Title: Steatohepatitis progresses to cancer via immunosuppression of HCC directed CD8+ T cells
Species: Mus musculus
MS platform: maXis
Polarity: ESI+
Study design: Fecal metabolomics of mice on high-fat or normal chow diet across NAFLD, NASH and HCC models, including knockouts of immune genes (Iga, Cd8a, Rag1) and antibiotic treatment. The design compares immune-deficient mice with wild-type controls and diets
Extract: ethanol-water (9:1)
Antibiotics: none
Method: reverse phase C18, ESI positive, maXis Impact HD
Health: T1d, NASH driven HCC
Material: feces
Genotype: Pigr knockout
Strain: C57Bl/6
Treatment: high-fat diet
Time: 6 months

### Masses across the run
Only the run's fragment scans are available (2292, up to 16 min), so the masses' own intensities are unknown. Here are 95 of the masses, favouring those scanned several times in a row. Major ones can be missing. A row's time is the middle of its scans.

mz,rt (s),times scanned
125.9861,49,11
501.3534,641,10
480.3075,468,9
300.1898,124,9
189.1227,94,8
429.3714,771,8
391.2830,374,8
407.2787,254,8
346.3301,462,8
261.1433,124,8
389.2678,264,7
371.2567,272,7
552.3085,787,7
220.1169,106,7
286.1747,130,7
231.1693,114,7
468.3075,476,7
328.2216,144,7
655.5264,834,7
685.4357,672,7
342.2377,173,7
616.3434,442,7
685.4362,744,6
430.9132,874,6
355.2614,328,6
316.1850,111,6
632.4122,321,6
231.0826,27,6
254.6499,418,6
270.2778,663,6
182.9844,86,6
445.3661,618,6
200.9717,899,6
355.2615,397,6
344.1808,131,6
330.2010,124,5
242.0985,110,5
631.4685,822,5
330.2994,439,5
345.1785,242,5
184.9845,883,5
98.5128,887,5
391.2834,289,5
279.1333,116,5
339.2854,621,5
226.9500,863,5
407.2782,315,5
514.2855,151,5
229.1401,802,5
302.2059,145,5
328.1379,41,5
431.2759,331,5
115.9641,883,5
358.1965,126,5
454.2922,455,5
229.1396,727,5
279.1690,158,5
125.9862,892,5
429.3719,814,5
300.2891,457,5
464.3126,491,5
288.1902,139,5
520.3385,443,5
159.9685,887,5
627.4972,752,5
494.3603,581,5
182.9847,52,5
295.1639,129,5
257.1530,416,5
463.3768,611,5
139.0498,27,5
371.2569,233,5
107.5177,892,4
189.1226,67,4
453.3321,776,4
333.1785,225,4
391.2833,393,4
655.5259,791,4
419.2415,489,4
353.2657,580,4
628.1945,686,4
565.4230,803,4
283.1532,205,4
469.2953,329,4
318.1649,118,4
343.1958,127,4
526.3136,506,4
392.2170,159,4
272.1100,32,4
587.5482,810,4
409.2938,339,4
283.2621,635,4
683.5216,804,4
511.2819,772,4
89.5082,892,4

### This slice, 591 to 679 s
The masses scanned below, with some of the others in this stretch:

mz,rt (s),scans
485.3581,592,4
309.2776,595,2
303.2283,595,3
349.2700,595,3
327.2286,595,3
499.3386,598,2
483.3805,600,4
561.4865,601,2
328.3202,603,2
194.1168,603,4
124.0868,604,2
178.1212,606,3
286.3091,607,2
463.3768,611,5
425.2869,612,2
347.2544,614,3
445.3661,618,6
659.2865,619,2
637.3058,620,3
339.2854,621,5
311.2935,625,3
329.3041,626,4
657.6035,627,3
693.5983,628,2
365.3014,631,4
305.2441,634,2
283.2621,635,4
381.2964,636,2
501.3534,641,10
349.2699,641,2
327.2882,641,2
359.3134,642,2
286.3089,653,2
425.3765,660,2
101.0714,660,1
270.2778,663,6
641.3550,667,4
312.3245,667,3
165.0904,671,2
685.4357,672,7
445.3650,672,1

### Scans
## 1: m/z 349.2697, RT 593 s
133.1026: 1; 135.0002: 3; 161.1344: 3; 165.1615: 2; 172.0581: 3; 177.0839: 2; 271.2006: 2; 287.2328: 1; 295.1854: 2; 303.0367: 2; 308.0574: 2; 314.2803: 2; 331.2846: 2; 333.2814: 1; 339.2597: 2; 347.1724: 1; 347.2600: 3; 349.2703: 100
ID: Best ion formula, uncertain: C22H37O3+. A better scan would help confirm this.

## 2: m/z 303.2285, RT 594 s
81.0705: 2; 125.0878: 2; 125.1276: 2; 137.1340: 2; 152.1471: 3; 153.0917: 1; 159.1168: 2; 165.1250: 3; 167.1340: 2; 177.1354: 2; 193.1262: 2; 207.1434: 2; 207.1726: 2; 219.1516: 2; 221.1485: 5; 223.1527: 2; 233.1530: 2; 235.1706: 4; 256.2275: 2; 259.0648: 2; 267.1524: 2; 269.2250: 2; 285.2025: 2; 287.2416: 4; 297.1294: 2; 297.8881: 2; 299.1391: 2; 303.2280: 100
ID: Ion formula C18H32NaO2+; adduct and structure open. Another ion of the same compound would help confirm this.

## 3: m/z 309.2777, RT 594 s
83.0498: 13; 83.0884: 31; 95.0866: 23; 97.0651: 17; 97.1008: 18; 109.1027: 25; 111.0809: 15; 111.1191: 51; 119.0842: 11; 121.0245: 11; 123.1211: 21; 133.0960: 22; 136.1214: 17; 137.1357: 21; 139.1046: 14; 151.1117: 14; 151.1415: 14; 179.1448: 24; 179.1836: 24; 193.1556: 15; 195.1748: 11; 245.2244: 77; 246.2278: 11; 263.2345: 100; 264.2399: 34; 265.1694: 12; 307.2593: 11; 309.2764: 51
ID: Ion formula C20H37O2+; adduct and structure open.

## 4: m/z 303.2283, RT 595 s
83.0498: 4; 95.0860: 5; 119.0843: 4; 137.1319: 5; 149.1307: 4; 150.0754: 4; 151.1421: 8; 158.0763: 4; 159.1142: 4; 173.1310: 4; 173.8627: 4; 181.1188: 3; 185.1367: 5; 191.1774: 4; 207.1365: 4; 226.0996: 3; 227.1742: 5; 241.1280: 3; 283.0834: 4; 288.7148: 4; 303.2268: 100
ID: Ion formula C18H32NaO2+; adduct and structure open. Another ion of the same compound would help confirm this.

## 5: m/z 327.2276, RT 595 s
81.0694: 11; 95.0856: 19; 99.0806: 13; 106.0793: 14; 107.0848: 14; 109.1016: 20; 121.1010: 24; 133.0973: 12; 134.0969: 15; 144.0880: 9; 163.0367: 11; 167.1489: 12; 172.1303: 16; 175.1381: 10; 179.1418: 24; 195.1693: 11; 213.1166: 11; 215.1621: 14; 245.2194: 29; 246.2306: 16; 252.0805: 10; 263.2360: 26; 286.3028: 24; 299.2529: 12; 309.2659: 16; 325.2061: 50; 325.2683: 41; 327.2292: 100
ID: Best ion formula, uncertain: C20H32NaO2+. Another ion of the same compound would help confirm this.

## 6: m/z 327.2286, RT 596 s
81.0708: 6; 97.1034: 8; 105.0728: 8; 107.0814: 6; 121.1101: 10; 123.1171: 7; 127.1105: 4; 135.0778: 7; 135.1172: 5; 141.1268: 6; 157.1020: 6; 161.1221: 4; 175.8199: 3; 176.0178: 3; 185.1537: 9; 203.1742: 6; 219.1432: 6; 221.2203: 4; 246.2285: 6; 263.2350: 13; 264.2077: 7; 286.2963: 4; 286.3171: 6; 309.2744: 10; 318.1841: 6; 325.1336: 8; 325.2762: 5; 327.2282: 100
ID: Best ion formula, uncertain: C20H32NaO2+. Another ion of the same compound would help confirm this.

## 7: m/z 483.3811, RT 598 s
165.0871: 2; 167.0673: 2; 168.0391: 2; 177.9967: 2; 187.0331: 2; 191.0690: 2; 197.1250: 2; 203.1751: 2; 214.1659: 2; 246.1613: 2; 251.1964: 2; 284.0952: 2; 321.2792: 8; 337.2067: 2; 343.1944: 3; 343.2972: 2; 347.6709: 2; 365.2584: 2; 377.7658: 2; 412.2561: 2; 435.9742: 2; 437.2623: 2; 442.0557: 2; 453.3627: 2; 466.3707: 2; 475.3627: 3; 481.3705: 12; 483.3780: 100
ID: Ion formula C30H52NaO3+; adduct and structure open. A better scan would help confirm this.

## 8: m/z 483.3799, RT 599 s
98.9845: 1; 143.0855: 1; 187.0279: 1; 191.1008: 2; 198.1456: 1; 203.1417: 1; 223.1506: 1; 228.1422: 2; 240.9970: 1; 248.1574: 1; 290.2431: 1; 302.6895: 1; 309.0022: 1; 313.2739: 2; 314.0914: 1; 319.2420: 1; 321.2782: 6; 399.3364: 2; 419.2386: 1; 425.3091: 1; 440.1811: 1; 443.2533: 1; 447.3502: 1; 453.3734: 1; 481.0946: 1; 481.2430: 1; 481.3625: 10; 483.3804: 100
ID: Ion formula C30H52NaO3+; adduct and structure open. A better scan would help confirm this.

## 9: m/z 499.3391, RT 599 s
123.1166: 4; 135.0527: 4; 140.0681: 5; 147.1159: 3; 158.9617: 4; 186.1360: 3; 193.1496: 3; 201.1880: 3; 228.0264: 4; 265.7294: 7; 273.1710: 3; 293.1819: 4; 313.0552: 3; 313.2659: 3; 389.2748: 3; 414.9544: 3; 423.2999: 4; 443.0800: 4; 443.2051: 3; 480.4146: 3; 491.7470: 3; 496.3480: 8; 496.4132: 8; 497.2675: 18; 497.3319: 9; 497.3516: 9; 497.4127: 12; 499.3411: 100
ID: Best ion formula, uncertain: C29H48NaO5+. Another ion of the same compound would help confirm this.

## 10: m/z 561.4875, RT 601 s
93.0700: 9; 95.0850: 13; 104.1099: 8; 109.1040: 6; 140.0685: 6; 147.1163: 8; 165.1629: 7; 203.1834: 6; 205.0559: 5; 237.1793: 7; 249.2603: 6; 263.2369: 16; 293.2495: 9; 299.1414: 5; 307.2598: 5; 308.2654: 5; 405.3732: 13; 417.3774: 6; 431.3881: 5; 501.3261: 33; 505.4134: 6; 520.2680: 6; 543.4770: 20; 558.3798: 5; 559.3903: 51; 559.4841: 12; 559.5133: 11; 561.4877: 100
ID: Losses from the precursor: H2O to 543.4770. Fragments with one fitting formula: 93.0700 C7H9+.

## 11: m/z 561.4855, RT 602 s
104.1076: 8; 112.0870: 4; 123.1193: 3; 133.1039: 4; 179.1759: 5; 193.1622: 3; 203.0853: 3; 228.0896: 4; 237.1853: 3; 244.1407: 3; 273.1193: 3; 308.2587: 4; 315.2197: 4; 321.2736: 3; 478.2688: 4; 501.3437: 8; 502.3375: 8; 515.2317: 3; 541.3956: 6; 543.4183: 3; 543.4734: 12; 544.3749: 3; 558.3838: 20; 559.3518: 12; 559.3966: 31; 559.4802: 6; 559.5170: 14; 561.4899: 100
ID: Best ion formula, uncertain: C36H65O4+. Another ion of the same compound would help confirm this.

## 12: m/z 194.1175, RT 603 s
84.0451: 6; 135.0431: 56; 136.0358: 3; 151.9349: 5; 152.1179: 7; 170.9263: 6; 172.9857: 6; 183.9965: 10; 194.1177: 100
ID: Best ion formula, uncertain: C11H16NO2+.
Annotated peaks:
- 84.0451: C4H6NO+
- 135.0431: C8H7O2+ (C3H9N lost)
- 194.1177: C11H16NO2+ (precursor)

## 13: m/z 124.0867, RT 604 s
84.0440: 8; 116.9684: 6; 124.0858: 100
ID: Best ion formula, uncertain: C6H10N3+. A better scan would help confirm this.

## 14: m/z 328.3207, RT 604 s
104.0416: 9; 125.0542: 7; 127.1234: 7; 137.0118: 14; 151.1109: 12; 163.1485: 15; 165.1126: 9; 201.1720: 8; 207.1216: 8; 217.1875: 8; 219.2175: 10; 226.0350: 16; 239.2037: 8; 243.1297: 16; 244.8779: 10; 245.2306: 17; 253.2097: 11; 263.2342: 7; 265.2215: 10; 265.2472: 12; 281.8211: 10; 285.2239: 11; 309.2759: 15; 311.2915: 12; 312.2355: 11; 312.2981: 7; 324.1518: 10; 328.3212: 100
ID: Best ion formula, uncertain: C20H42NO2+.

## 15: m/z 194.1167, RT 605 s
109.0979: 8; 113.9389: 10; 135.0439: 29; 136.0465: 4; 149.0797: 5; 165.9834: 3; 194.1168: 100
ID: Best ion formula, uncertain: C11H16NO2+.
Annotated peaks:
- 135.0439: C8H7O2+ (C3H9N lost)
- 194.1168: C11H16NO2+ (precursor)

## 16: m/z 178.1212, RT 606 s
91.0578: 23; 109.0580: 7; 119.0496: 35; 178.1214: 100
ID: Best ion formula, uncertain: C11H16NO+.
Annotated peaks:
- 119.0496: C8H7O+ (C3H9N lost)
- 178.1214: C11H16NO+ (precursor)

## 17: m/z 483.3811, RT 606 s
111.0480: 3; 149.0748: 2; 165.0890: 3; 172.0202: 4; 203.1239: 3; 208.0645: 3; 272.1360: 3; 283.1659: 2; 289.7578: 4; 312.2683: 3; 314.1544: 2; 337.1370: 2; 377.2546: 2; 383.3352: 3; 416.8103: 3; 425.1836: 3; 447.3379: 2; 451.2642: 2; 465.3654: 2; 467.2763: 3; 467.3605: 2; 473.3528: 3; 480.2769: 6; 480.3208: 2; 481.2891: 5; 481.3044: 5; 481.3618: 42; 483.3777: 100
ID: Ion formula C30H52NaO3+; adduct and structure open. A better scan would help confirm this.

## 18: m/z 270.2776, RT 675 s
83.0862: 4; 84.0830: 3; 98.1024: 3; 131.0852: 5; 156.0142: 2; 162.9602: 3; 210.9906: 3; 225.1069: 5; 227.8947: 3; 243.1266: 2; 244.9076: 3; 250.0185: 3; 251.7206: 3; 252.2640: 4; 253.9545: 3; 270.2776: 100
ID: Best ion formula, uncertain: C17H36NO+.

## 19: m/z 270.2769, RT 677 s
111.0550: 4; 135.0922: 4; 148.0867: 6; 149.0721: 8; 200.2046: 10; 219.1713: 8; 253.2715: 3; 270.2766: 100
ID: Best ion formula, uncertain: C17H36NO+. A better scan would help confirm this.

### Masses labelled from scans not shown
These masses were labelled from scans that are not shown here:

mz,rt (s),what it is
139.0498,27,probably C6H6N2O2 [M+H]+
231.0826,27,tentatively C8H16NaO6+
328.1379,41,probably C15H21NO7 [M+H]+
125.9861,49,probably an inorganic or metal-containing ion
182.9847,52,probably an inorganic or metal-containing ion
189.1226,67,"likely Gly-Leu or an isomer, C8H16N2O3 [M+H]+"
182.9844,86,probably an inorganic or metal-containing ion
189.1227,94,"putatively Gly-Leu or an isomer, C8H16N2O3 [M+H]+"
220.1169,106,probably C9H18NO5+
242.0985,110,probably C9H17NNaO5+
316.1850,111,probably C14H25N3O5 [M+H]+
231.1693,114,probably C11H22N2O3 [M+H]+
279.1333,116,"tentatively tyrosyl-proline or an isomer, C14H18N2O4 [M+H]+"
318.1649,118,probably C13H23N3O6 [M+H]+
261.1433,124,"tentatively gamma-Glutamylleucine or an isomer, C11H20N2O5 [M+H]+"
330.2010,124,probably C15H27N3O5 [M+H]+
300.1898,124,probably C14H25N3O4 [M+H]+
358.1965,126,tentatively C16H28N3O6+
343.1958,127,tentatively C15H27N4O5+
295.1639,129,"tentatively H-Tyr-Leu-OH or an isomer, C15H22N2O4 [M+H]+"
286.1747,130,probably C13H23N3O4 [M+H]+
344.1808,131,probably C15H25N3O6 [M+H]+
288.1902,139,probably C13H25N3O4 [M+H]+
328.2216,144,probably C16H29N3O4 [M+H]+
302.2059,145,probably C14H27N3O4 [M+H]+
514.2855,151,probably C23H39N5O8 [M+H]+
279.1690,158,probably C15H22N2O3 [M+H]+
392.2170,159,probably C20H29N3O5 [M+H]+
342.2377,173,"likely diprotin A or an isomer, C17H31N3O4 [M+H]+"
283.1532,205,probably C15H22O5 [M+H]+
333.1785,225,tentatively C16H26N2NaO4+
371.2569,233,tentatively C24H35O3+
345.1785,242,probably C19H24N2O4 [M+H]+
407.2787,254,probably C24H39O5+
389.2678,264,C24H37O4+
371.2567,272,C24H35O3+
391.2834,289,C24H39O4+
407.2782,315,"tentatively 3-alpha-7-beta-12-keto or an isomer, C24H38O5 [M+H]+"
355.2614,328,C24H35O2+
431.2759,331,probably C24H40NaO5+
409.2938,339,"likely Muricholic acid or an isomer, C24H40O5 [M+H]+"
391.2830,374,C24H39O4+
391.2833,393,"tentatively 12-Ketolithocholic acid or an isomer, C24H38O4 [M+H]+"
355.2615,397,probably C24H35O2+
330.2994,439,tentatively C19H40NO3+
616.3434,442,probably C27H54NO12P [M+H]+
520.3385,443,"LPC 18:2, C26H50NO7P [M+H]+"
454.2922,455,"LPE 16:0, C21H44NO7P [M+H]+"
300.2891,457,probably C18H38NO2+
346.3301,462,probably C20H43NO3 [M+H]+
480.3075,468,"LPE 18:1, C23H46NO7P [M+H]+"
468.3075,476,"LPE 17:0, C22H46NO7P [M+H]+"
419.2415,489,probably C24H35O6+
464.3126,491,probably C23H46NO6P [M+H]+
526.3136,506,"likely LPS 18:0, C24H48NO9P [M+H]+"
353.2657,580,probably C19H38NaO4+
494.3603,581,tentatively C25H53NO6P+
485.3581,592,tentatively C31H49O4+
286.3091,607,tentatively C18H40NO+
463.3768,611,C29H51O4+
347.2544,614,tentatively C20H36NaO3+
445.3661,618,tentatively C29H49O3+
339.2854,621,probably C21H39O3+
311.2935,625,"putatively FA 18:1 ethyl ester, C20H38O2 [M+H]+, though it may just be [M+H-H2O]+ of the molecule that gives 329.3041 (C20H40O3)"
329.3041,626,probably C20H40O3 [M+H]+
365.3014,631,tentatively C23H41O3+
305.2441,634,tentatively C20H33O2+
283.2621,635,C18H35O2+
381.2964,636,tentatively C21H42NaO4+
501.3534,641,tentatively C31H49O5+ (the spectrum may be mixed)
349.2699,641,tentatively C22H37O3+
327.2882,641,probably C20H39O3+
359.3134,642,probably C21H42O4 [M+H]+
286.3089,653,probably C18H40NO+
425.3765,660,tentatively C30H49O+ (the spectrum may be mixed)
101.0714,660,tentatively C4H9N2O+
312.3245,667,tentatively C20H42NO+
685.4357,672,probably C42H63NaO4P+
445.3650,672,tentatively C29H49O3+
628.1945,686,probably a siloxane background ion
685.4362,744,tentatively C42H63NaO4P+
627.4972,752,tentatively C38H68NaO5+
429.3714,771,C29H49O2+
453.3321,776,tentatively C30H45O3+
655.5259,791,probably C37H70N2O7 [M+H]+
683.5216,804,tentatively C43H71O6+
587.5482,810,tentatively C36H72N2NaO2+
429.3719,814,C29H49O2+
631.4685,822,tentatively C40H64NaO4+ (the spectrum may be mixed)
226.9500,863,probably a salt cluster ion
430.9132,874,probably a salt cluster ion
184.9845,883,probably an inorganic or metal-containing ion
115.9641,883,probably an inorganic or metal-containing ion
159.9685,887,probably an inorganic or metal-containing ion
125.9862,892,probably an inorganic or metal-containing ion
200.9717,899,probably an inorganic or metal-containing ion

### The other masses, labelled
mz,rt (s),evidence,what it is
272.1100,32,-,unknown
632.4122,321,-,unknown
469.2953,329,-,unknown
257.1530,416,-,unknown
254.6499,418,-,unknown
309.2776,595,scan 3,probably C20H37O2+
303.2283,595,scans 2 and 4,probably C18H32NaO2+
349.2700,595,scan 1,tentatively C22H37O3+
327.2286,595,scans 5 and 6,tentatively C20H32NaO2+
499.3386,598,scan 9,tentatively C29H48NaO5+
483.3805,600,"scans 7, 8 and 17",probably C30H52NaO3+
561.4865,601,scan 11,tentatively C36H65O4+
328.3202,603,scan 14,tentatively C20H42NO2+
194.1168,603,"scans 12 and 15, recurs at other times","tentatively C11H16NO2+ (perhaps background, or a peak's tail)"
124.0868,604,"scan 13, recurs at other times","tentatively C6H10N3+ (perhaps background, or a peak's tail)"
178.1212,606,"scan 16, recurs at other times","tentatively C11H16NO+ (perhaps background, or a peak's tail)"
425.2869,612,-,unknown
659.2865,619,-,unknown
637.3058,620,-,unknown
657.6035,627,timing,probably [2M+H]+ of the molecule that gives 329.3041 (C20H40O3)
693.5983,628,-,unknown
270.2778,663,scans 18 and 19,tentatively C17H36NO+
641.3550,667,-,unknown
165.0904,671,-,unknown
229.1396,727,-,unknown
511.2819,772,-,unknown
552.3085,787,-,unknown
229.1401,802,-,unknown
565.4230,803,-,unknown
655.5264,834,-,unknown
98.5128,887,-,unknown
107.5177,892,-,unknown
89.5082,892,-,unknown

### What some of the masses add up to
- At 626 s, 2 masses probably come from one molecule, C20H40O3: 329.3041 [M+H]+ and 657.6035 [2M+H]+.